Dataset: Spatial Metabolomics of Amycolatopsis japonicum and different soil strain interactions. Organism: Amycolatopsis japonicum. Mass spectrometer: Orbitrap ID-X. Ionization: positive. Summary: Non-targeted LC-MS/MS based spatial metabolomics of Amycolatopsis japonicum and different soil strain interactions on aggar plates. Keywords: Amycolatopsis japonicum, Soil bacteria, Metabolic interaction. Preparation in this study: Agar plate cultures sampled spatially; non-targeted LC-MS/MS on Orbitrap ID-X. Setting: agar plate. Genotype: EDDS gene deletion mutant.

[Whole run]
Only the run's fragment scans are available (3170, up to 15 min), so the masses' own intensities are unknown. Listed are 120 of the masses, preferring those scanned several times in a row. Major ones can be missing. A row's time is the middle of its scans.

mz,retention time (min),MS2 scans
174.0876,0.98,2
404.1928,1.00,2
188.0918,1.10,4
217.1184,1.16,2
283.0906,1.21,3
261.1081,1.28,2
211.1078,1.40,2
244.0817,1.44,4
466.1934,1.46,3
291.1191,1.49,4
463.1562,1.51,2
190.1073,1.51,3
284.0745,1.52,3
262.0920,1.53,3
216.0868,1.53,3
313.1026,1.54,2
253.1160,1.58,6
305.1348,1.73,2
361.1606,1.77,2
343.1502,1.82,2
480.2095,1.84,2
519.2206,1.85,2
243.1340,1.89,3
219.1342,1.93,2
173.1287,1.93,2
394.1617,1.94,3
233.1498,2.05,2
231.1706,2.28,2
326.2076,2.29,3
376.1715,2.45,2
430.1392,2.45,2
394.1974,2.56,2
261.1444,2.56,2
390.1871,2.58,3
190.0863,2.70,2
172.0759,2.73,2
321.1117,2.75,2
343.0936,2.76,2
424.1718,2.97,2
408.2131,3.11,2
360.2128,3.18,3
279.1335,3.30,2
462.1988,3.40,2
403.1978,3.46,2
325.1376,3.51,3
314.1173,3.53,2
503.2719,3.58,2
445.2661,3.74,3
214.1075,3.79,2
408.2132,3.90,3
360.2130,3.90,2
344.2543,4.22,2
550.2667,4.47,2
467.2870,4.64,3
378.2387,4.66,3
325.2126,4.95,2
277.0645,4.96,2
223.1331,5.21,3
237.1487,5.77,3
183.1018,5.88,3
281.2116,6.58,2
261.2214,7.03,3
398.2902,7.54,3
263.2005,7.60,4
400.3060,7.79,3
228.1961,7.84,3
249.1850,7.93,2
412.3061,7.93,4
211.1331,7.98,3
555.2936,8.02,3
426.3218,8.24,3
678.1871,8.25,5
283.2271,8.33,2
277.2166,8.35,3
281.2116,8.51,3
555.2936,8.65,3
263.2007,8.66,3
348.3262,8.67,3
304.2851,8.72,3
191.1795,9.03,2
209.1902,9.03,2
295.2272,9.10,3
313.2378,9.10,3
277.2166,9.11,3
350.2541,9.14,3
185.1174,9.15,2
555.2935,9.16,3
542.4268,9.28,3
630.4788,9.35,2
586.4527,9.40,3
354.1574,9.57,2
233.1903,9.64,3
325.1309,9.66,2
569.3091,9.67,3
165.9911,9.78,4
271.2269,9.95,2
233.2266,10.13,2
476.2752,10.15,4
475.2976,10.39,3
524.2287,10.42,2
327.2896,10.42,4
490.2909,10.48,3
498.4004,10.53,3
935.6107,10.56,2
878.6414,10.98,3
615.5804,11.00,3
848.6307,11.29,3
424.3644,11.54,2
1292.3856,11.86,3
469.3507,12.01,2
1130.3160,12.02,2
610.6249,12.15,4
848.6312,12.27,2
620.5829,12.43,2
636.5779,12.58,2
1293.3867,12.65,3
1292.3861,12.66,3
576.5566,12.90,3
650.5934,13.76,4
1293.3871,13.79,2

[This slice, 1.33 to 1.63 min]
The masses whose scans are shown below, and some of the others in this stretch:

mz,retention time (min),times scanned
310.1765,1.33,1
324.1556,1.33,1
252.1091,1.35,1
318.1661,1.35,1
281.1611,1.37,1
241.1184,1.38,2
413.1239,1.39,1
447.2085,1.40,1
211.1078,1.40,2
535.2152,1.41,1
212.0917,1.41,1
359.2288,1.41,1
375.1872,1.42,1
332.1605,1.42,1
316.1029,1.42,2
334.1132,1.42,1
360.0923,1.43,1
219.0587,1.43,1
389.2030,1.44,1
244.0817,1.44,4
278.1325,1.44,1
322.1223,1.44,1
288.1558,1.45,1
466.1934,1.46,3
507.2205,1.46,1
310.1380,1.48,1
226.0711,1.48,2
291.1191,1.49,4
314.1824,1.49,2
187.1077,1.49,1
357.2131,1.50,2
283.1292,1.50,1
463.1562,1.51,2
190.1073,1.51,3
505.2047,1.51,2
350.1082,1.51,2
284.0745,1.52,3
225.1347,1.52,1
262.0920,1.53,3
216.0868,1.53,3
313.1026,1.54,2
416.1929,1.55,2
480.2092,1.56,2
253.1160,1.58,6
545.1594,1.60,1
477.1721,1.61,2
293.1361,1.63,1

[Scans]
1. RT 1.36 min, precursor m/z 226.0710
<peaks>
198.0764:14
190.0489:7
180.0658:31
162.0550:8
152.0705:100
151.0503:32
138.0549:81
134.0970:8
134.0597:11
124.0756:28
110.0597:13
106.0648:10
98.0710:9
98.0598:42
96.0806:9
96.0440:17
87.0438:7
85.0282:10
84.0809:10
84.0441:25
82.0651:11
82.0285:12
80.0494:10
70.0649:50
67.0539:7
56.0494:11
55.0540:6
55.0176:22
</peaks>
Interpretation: The ion is C10H12NO5+.
Candidates, with the chance of each: 8% 2-(2,5-dioxopyrrolidin-1-yl)hexanedioic acid, O=C(O)CCCC(C(=O)O)N1C(=O)CCC1=O as [M+H-H2O]+ | 7% 2-(3-carboxypropanoylamino)hexanedioic acid, O=C(O)CCCC(NC(=O)CCC(=O)O)C(=O)O as [M+H-2H2O]+ | 85% none of these
Peak assignments: 55.0176: C3H3O+ | 55.0540: C4H7+ | 56.0494: C3H6N+ | 67.0539: C5H7+ | 70.0649: C4H8N+ | 80.0494: C5H6N+ | 82.0285: C4H4NO+ | 82.0651: C5H8N+ | 84.0441: C4H6NO+ | 85.0282: C4H5O2+ | 87.0438: C4H7O2+ | 96.0440: C5H6NO+ | 96.0806: C6H10N+ | 98.0598: C5H8NO+ | 106.0648: C7H8N+ | 110.0597: C6H8NO+ | 124.0756: C7H10NO+ | 134.0597: C8H8NO+ (C2H4O4 lost) | 138.0549: C7H8NO2+ (C3H4O3 lost) | 152.0705: C8H10NO2+ (C2H2O3 lost) | 162.0550: C9H8NO2+ (CH2O2 + H2O lost) | 180.0658: C9H10NO3+ (CH2O2 lost) | 190.0489: C10H8NO3+ (2 H2O lost) | 198.0764: C9H12NO4+ (CO lost)

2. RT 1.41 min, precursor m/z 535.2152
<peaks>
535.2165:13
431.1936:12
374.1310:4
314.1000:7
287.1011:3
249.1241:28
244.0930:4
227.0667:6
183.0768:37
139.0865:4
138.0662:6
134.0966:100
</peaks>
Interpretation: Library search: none. Formula: undetermined. Small ions: 138.0662 C6H8N3O+, 134.0966 C9H12N+.

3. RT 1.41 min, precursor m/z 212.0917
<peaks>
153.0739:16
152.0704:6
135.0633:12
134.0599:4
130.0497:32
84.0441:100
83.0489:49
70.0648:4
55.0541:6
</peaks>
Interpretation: The ion is C10H14NO4+. Possibly formed in the source.
Peak assignments: 55.0541: C4H7+ | 70.0648: C4H8N+ | 83.0489: C5H7O+ | 84.0441: C4H6NO+ | 130.0497: C5H8NO3+ (C5H6O lost) | 134.0599: C8H8NO+ (C2H6O3 lost) | 152.0704: C8H10NO2+ (C2H4O2 lost)

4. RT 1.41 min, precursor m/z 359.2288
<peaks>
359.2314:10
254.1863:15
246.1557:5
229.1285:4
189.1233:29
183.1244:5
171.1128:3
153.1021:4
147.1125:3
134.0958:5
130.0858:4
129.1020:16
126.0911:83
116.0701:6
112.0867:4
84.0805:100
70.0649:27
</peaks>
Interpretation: Ion C16H31N4O5+, likely [M+H]+ of C16H30N4O5; structure open.
Peak assignments: 70.0649: C4H8N+ | 84.0805: C5H10N+ | 116.0701: C5H10NO2+ | 126.0911: C7H12NO+ | 129.1020: C6H13N2O+ | 134.0958: C9H12N+ | 183.1244: C8H15N4O+ | 189.1233: C8H17N2O3+ | 229.1285: C9H17N4O3+ | 254.1863: C13H24N3O2+ | 359.2314: C16H31N4O5+ (precursor)

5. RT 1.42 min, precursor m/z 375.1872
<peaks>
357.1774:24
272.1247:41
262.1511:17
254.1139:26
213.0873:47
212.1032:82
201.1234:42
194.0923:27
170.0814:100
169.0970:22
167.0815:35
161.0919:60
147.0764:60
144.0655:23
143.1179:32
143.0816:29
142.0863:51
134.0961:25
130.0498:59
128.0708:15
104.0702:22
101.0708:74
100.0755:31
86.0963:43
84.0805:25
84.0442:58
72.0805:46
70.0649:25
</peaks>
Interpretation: Ion C15H27N4O7+, likely [M+H]+ of C15H26N4O7; structure open.
Peak assignments: 70.0649: C4H8N+ | 72.0805: C4H10N+ | 84.0442: C4H6NO+ | 84.0805: C5H10N+ | 86.0963: C5H12N+ | 100.0755: C5H10NO+ | 101.0708: C4H9N2O+ | 104.0702: C4H10NO2+ | 128.0708: C6H10NO2+ | 130.0498: C5H8NO3+ | 134.0961: C9H12N+ | 142.0863: C7H12NO2+ | 143.0816: C6H11N2O2+ | 143.1179: C7H15N2O+ | 144.0655: C6H10NO3+ | 147.0764: C5H11N2O3+ | 161.0919: C6H13N2O3+ | 167.0815: C8H11N2O2+ | 169.0970: C8H13N2O2+ | 170.0814: C8H12NO3+ | 194.0923: C9H12N3O2+ | 201.1234: C9H17N2O3+ | 212.1032: C9H14N3O3+ | 213.0873: C9H13N2O4+ | 254.1139: C11H16N3O4+ | 272.1247: C11H18N3O5+ | 357.1774: C15H25N4O6+ (H2O lost)

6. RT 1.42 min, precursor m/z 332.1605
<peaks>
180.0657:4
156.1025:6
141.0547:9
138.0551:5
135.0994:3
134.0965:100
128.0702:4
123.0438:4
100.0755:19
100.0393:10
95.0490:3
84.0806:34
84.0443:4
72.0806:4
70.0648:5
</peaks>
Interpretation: Tentative composition C17H22N3O4+.
Peak assignments: 70.0648: C4H8N+ | 84.0443: C4H6NO+ | 84.0806: C5H10N+ | 100.0393: C4H6NO2+ | 100.0755: C5H10NO+ | 134.0965: C9H12N+ | 138.0551: C7H8NO2+ | 141.0547: C7H9O3+ | 156.1025: C8H14NO2+

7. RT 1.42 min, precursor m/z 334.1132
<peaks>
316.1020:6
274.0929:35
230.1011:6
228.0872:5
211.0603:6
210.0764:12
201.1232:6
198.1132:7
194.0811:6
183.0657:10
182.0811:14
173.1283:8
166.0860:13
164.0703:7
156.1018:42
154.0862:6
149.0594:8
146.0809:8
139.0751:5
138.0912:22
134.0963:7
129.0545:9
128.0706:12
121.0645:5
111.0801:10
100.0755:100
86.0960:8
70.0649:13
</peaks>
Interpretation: The ion is C13H20NO9+.
Peak assignments: 70.0649: C4H8N+ | 86.0960: C5H12N+ | 100.0755: C5H10NO+ | 111.0801: C7H11O+ | 121.0645: C8H9O+ | 128.0706: C6H10NO2+ | 129.0545: C6H9O3+ | 134.0963: C9H12N+ | 138.0912: C8H12NO+ | 139.0751: C8H11O2+ | 146.0809: C6H12NO3+ | 149.0594: C9H9O2+ | 154.0862: C8H12NO2+ | 156.1018: C8H14NO2+ | 164.0703: C9H10NO2+ | 166.0860: C9H12NO2+ | 182.0811: C9H12NO3+ | 183.0657: C9H11O4+ | 194.0811: C10H12NO3+ | 198.1132: C10H16NO3+ | 210.0764: C10H12NO4+ | 211.0603: C10H11O5+ | 228.0872: C10H14NO5+ | 230.1011: C10H16NO5+ | 274.0929: C11H16NO7+ (C2H4O2 lost) | 316.1020: C13H18NO8+ (H2O lost)

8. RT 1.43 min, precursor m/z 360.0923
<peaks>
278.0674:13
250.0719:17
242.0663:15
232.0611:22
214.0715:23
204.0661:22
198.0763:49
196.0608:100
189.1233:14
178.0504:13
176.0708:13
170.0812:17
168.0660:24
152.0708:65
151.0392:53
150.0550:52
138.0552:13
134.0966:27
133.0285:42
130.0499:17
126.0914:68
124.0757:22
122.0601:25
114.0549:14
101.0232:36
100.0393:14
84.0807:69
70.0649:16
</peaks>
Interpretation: Tentative composition C14H18NO10+. This ion alone may not settle the call.
Peak assignments: 70.0649: C4H8N+ | 84.0807: C5H10N+ | 100.0393: C4H6NO2+ | 101.0232: C4H5O3+ | 114.0549: C5H8NO2+ | 122.0601: C7H8NO+ | 124.0757: C7H10NO+ | 126.0914: C7H12NO+ | 130.0499: C5H8NO3+ | 133.0285: C8H5O2+ | 134.0966: C9H12N+ | 138.0552: C7H8NO2+ | 150.0550: C8H8NO2+ | 151.0392: C8H7O3+ | 152.0708: C8H10NO2+ | 168.0660: C8H10NO3+ | 170.0812: C8H12NO3+ | 176.0708: C10H10NO2+ | 178.0504: C9H8NO3+ | 196.0608: C9H10NO4+ | 198.0763: C9H12NO4+ | 204.0661: C11H10NO3+ | 214.0715: C9H12NO5+ | 232.0611: C12H10NO4+ | 242.0663: C10H12NO6+

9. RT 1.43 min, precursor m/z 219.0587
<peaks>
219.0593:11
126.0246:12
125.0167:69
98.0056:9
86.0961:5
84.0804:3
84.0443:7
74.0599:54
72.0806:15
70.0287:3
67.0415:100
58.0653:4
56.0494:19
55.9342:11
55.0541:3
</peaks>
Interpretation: Tentative composition C11H11N2OS+.
Peak assignments: 56.0494: C3H6N+ | 84.0443: C4H6NO+ | 98.0056: C4H4NS+ | 125.0167: C5H5N2S+ (C6H6O lost) | 126.0246: C5H6N2S+• | 219.0593: C11H11N2OS+ (precursor)

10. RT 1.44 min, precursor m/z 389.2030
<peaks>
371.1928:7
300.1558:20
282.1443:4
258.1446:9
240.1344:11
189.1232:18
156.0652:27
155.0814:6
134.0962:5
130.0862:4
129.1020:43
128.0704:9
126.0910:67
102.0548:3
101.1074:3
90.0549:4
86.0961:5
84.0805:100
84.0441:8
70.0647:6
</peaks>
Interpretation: Ion C16H29N4O7+, likely [M+H]+ of C16H28N4O7; structure open.
Peak assignments: 70.0647: C4H8N+ | 84.0441: C4H6NO+ | 84.0805: C5H10N+ | 86.0961: C5H12N+ | 126.0910: C7H12NO+ | 128.0704: C6H10NO2+ | 129.1020: C6H13N2O+ | 130.0862: C6H12NO2+ | 134.0962: C9H12N+ | 155.0814: C7H11N2O2+ | 156.0652: C7H10NO3+ | 189.1232: C8H17N2O3+ | 240.1344: C11H18N3O3+ | 258.1446: C11H20N3O4+ | 282.1443: C13H20N3O4+ | 300.1558: C13H22N3O5+ (C3H7NO2 lost) | 371.1928: C16H27N4O6+ (H2O lost)

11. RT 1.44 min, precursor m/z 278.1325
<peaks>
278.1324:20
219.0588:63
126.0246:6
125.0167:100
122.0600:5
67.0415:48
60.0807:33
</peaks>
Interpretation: Formula only (level 4): ion C14H20N3OS+; adduct uncertain.
Peak assignments: 60.0807: C3H10N+ | 122.0600: C7H8NO+ | 125.0167: C5H5N2S+ | 219.0588: C11H11N2OS+ (C3H9N lost) | 278.1324: C14H20N3OS+ (precursor)

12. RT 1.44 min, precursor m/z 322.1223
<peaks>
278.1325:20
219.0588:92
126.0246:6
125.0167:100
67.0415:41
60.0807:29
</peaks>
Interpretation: Best formula C15H19N3O3S as [M+H]+; not identified further.
Peak assignments: 60.0807: C3H10N+ | 125.0167: C5H5N2S+ | 219.0588: C11H11N2OS+ | 278.1325: C14H20N3OS+ (CO2 lost)

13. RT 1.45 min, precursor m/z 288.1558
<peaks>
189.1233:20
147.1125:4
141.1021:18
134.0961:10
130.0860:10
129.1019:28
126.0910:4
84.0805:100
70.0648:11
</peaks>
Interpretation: Ion C12H22N3O5+, likely [M+H]+ of C12H21N3O5; structure open.
Candidates for C12H21N3O5 [M+H]+, with the chance of each: 15% CC(=O)NCC(=O)NCCCCC(NC(C)=O)C(=O)O (in silico) | 4% CC(=O)NCCCCC(NC(=O)CNC(C)=O)C(=O)O (in silico) | 81% none of these
Peak assignments: 70.0648: C4H8N+ | 84.0805: C5H10N+ | 126.0910: C7H12NO+ | 129.1019: C6H13N2O+ | 130.0860: C6H12NO2+ | 134.0961: C9H12N+ | 141.1021: C7H13N2O+ | 189.1233: C8H17N2O3+ (C4H5NO2 lost)

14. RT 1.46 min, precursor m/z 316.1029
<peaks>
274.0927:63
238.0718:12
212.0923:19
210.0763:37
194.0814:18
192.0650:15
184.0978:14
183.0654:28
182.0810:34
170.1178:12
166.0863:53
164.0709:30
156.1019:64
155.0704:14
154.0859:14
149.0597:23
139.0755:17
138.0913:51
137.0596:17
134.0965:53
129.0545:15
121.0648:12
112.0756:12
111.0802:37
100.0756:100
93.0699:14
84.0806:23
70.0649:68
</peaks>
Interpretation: The ion is C13H18NO8+.
Peak assignments: 70.0649: C4H8N+ | 84.0806: C5H10N+ | 93.0699: C7H9+ | 100.0756: C5H10NO+ | 111.0802: C7H11O+ | 112.0756: C6H10NO+ | 121.0648: C8H9O+ | 129.0545: C6H9O3+ | 134.0965: C9H12N+ | 137.0596: C8H9O2+ | 138.0913: C8H12NO+ | 139.0755: C8H11O2+ | 149.0597: C9H9O2+ | 154.0859: C8H12NO2+ | 155.0704: C8H11O3+ | 156.1019: C8H14NO2+ | 164.0709: C9H10NO2+ | 166.0863: C9H12NO2+ | 170.1178: C9H16NO2+ | 182.0810: C9H12NO3+ | 183.0654: C9H11O4+ | 192.0650: C10H10NO3+ | 194.0814: C10H12NO3+ | 210.0763: C10H12NO4+ | 212.0923: C10H14NO4+ | 274.0927: C11H16NO7+ (C2H2O lost)

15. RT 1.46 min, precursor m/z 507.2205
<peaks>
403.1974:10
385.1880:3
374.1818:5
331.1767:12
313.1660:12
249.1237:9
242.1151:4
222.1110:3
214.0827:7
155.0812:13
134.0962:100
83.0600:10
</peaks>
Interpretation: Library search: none. Formula candidates: C22H31N6O8+ 0.09. Small ions: 155.0812 C7H11N2O2+, 134.0962 C9H12N+, 83.0600 C4H7N2+.

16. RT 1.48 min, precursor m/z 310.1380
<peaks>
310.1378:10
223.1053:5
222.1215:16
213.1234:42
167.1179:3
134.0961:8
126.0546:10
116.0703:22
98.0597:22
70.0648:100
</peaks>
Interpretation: Elutes with scan 13, and the two masses fit one molecule, C12H21N3O5, as [M+H]+ there and [M+Na]+ here. So this ion is probably C12H21N3NaO5+.
Candidates for C12H21N3O5 [M+Na]+, with the chance of each: 14% CC(=O)NCCCCC(NC(=O)CNC(C)=O)C(=O)O (in silico) | 86% none of these
Peak assignments: 70.0648: C4H8N+ | 98.0597: C5H8NO+ | 116.0703: C5H10NO2+ | 126.0546: C6H8NO2+ | 134.0961: C9H12N+ | 213.1234: C10H17N2O3+ (C2H4NNaO2 lost) | 222.1215: C9H17N3NaO2+ (C3H4O3 lost) | 223.1053: C9H16N2NaO3+ (C3H5NO2 lost) | 310.1378: C12H21N3NaO5+ (precursor)

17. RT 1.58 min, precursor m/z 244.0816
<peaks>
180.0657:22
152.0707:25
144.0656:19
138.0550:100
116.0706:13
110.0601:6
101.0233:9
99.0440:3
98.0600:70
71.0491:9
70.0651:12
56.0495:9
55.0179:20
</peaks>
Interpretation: Tentatively 2-(3-carboxypropanoylamino)hexanedioic acid, O=C(O)CCCC(NC(=O)CCC(=O)O)C(=O)O (C10H15NO7, [M+H-H2O]+). Likely class: Carboxylic acids and derivatives.
Candidates, with the chance of each: 60% 2-(3-carboxypropanoylamino)hexanedioic acid, O=C(O)CCCC(NC(=O)CCC(=O)O)C(=O)O as [M+H-H2O]+ | 4% 2-(2,5-dioxopyrrolidin-1-yl)hexanedioic acid, O=C(O)CCCC(C(=O)O)N1C(=O)CCC1=O as [M+H]+ | 36% none of these
Peak assignments: 55.0179: C3H3O+ | 56.0495: C3H6N+ | 70.0651: C4H8N+ | 71.0491: C4H7O+ | 98.0600: C5H8NO+ | 101.0233: C4H5O3+ | 110.0601: C6H8NO+ | 116.0706: C5H10NO2+ | 138.0550: C7H8NO2+ | 144.0656: C6H10NO3+ | 152.0707: C8H10NO2+ (C2H4O4 lost) | 180.0657: C9H10NO3+ (CH2O2 + H2O lost)

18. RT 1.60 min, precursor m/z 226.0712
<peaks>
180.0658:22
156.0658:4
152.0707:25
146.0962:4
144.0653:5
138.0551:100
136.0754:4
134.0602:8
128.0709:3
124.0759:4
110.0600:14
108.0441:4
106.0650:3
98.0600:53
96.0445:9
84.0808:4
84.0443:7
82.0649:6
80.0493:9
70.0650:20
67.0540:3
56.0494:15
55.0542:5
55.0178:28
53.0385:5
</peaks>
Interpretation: The ion is C10H12NO5+.
Candidates, with the chance of each: 15% 2-(2,5-dioxopyrrolidin-1-yl)hexanedioic acid, O=C(O)CCCC(C(=O)O)N1C(=O)CCC1=O as [M+H-H2O]+ | 7% 2-(3-carboxypropanoylamino)hexanedioic acid, O=C(O)CCCC(NC(=O)CCC(=O)O)C(=O)O as [M+H-2H2O]+ | 78% none of these
Peak assignments: 53.0385: C4H5+ | 55.0178: C3H3O+ | 55.0542: C4H7+ | 56.0494: C3H6N+ | 70.0650: C4H8N+ | 80.0493: C5H6N+ | 82.0649: C5H8N+ | 84.0443: C4H6NO+ | 96.0445: C5H6NO+ | 98.0600: C5H8NO+ | 110.0600: C6H8NO+ | 134.0602: C8H8NO+ (C2H4O4 lost) | 138.0551: C7H8NO2+ (C3H4O3 lost) | 144.0653: C6H10NO3+ (C4H2O2 lost) | 152.0707: C8H10NO2+ (C2H2O3 lost) | 180.0658: C9H10NO3+ (CH2O2 lost)

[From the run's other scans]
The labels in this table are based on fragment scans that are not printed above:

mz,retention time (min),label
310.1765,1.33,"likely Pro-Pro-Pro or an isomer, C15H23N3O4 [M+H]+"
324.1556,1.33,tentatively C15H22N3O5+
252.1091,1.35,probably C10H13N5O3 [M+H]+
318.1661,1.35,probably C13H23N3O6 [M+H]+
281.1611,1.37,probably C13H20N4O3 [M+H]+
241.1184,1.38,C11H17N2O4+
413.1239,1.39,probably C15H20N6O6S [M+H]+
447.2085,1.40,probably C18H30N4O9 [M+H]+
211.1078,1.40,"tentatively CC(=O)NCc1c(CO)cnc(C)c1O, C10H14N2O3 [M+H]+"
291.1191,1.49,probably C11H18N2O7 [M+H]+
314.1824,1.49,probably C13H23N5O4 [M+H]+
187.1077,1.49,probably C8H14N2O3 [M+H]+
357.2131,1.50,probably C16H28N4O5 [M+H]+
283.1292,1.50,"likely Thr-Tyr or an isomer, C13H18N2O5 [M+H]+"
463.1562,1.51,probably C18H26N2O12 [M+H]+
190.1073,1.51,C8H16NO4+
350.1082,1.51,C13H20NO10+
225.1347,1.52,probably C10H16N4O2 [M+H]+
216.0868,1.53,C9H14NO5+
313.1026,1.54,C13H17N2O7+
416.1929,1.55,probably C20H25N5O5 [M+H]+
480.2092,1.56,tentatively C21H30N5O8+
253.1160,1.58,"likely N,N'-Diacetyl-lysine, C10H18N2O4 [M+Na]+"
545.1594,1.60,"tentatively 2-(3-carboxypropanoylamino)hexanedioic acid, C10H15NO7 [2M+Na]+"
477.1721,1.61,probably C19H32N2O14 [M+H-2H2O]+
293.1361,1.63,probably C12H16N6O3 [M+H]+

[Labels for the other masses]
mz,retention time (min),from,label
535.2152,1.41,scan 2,unlabelled
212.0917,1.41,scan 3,C10H14NO4+
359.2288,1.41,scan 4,probably C16H30N4O5 [M+H]+
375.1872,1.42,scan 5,probably C15H26N4O7 [M+H]+
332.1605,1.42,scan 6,tentatively C17H22N3O4+
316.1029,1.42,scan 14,C13H18NO8+
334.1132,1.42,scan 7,C13H20NO9+
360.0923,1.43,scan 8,tentatively C14H18NO10+
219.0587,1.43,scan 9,tentatively C11H11N2OS+
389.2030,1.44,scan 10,probably C16H28N4O7 [M+H]+
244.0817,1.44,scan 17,"tentatively 2-(3-carboxypropanoylamino)hexanedioic acid, C10H15NO7 [M+H-H2O]+"
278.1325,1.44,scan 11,C14H20N3OS+
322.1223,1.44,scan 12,probably C15H19N3O3S [M+H]+
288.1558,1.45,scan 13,probably C12H21N3O5 [M+H]+
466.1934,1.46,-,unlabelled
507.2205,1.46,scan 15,unlabelled
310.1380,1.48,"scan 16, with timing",probably [M+Na]+ of the molecule that gives 288.1558 (C12H21N3O5)
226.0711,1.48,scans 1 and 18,C10H12NO5+
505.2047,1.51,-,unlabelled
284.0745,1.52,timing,probably [M+Na]+ of the molecule that gives 545.1594 (tentatively 2-(3-carboxypropanoylamino)hexanedioic acid)
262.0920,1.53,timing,probably [M+H]+ of the molecule that gives 545.1594 (tentatively 2-(3-carboxypropanoylamino)hexanedioic acid)

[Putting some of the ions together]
- At 1.45 min, 2 masses probably come from one molecule, C12H21N3O5: 288.1558 [M+H]+ and 310.1380 [M+Na]+.
- At 1.60 min, 3 masses probably come from one molecule, tentatively 2-(3-carboxypropanoylamino)hexanedioic acid (C10H15NO7): 545.1594 [2M+Na]+, 262.0920 [M+H]+ and 284.0745 [M+Na]+.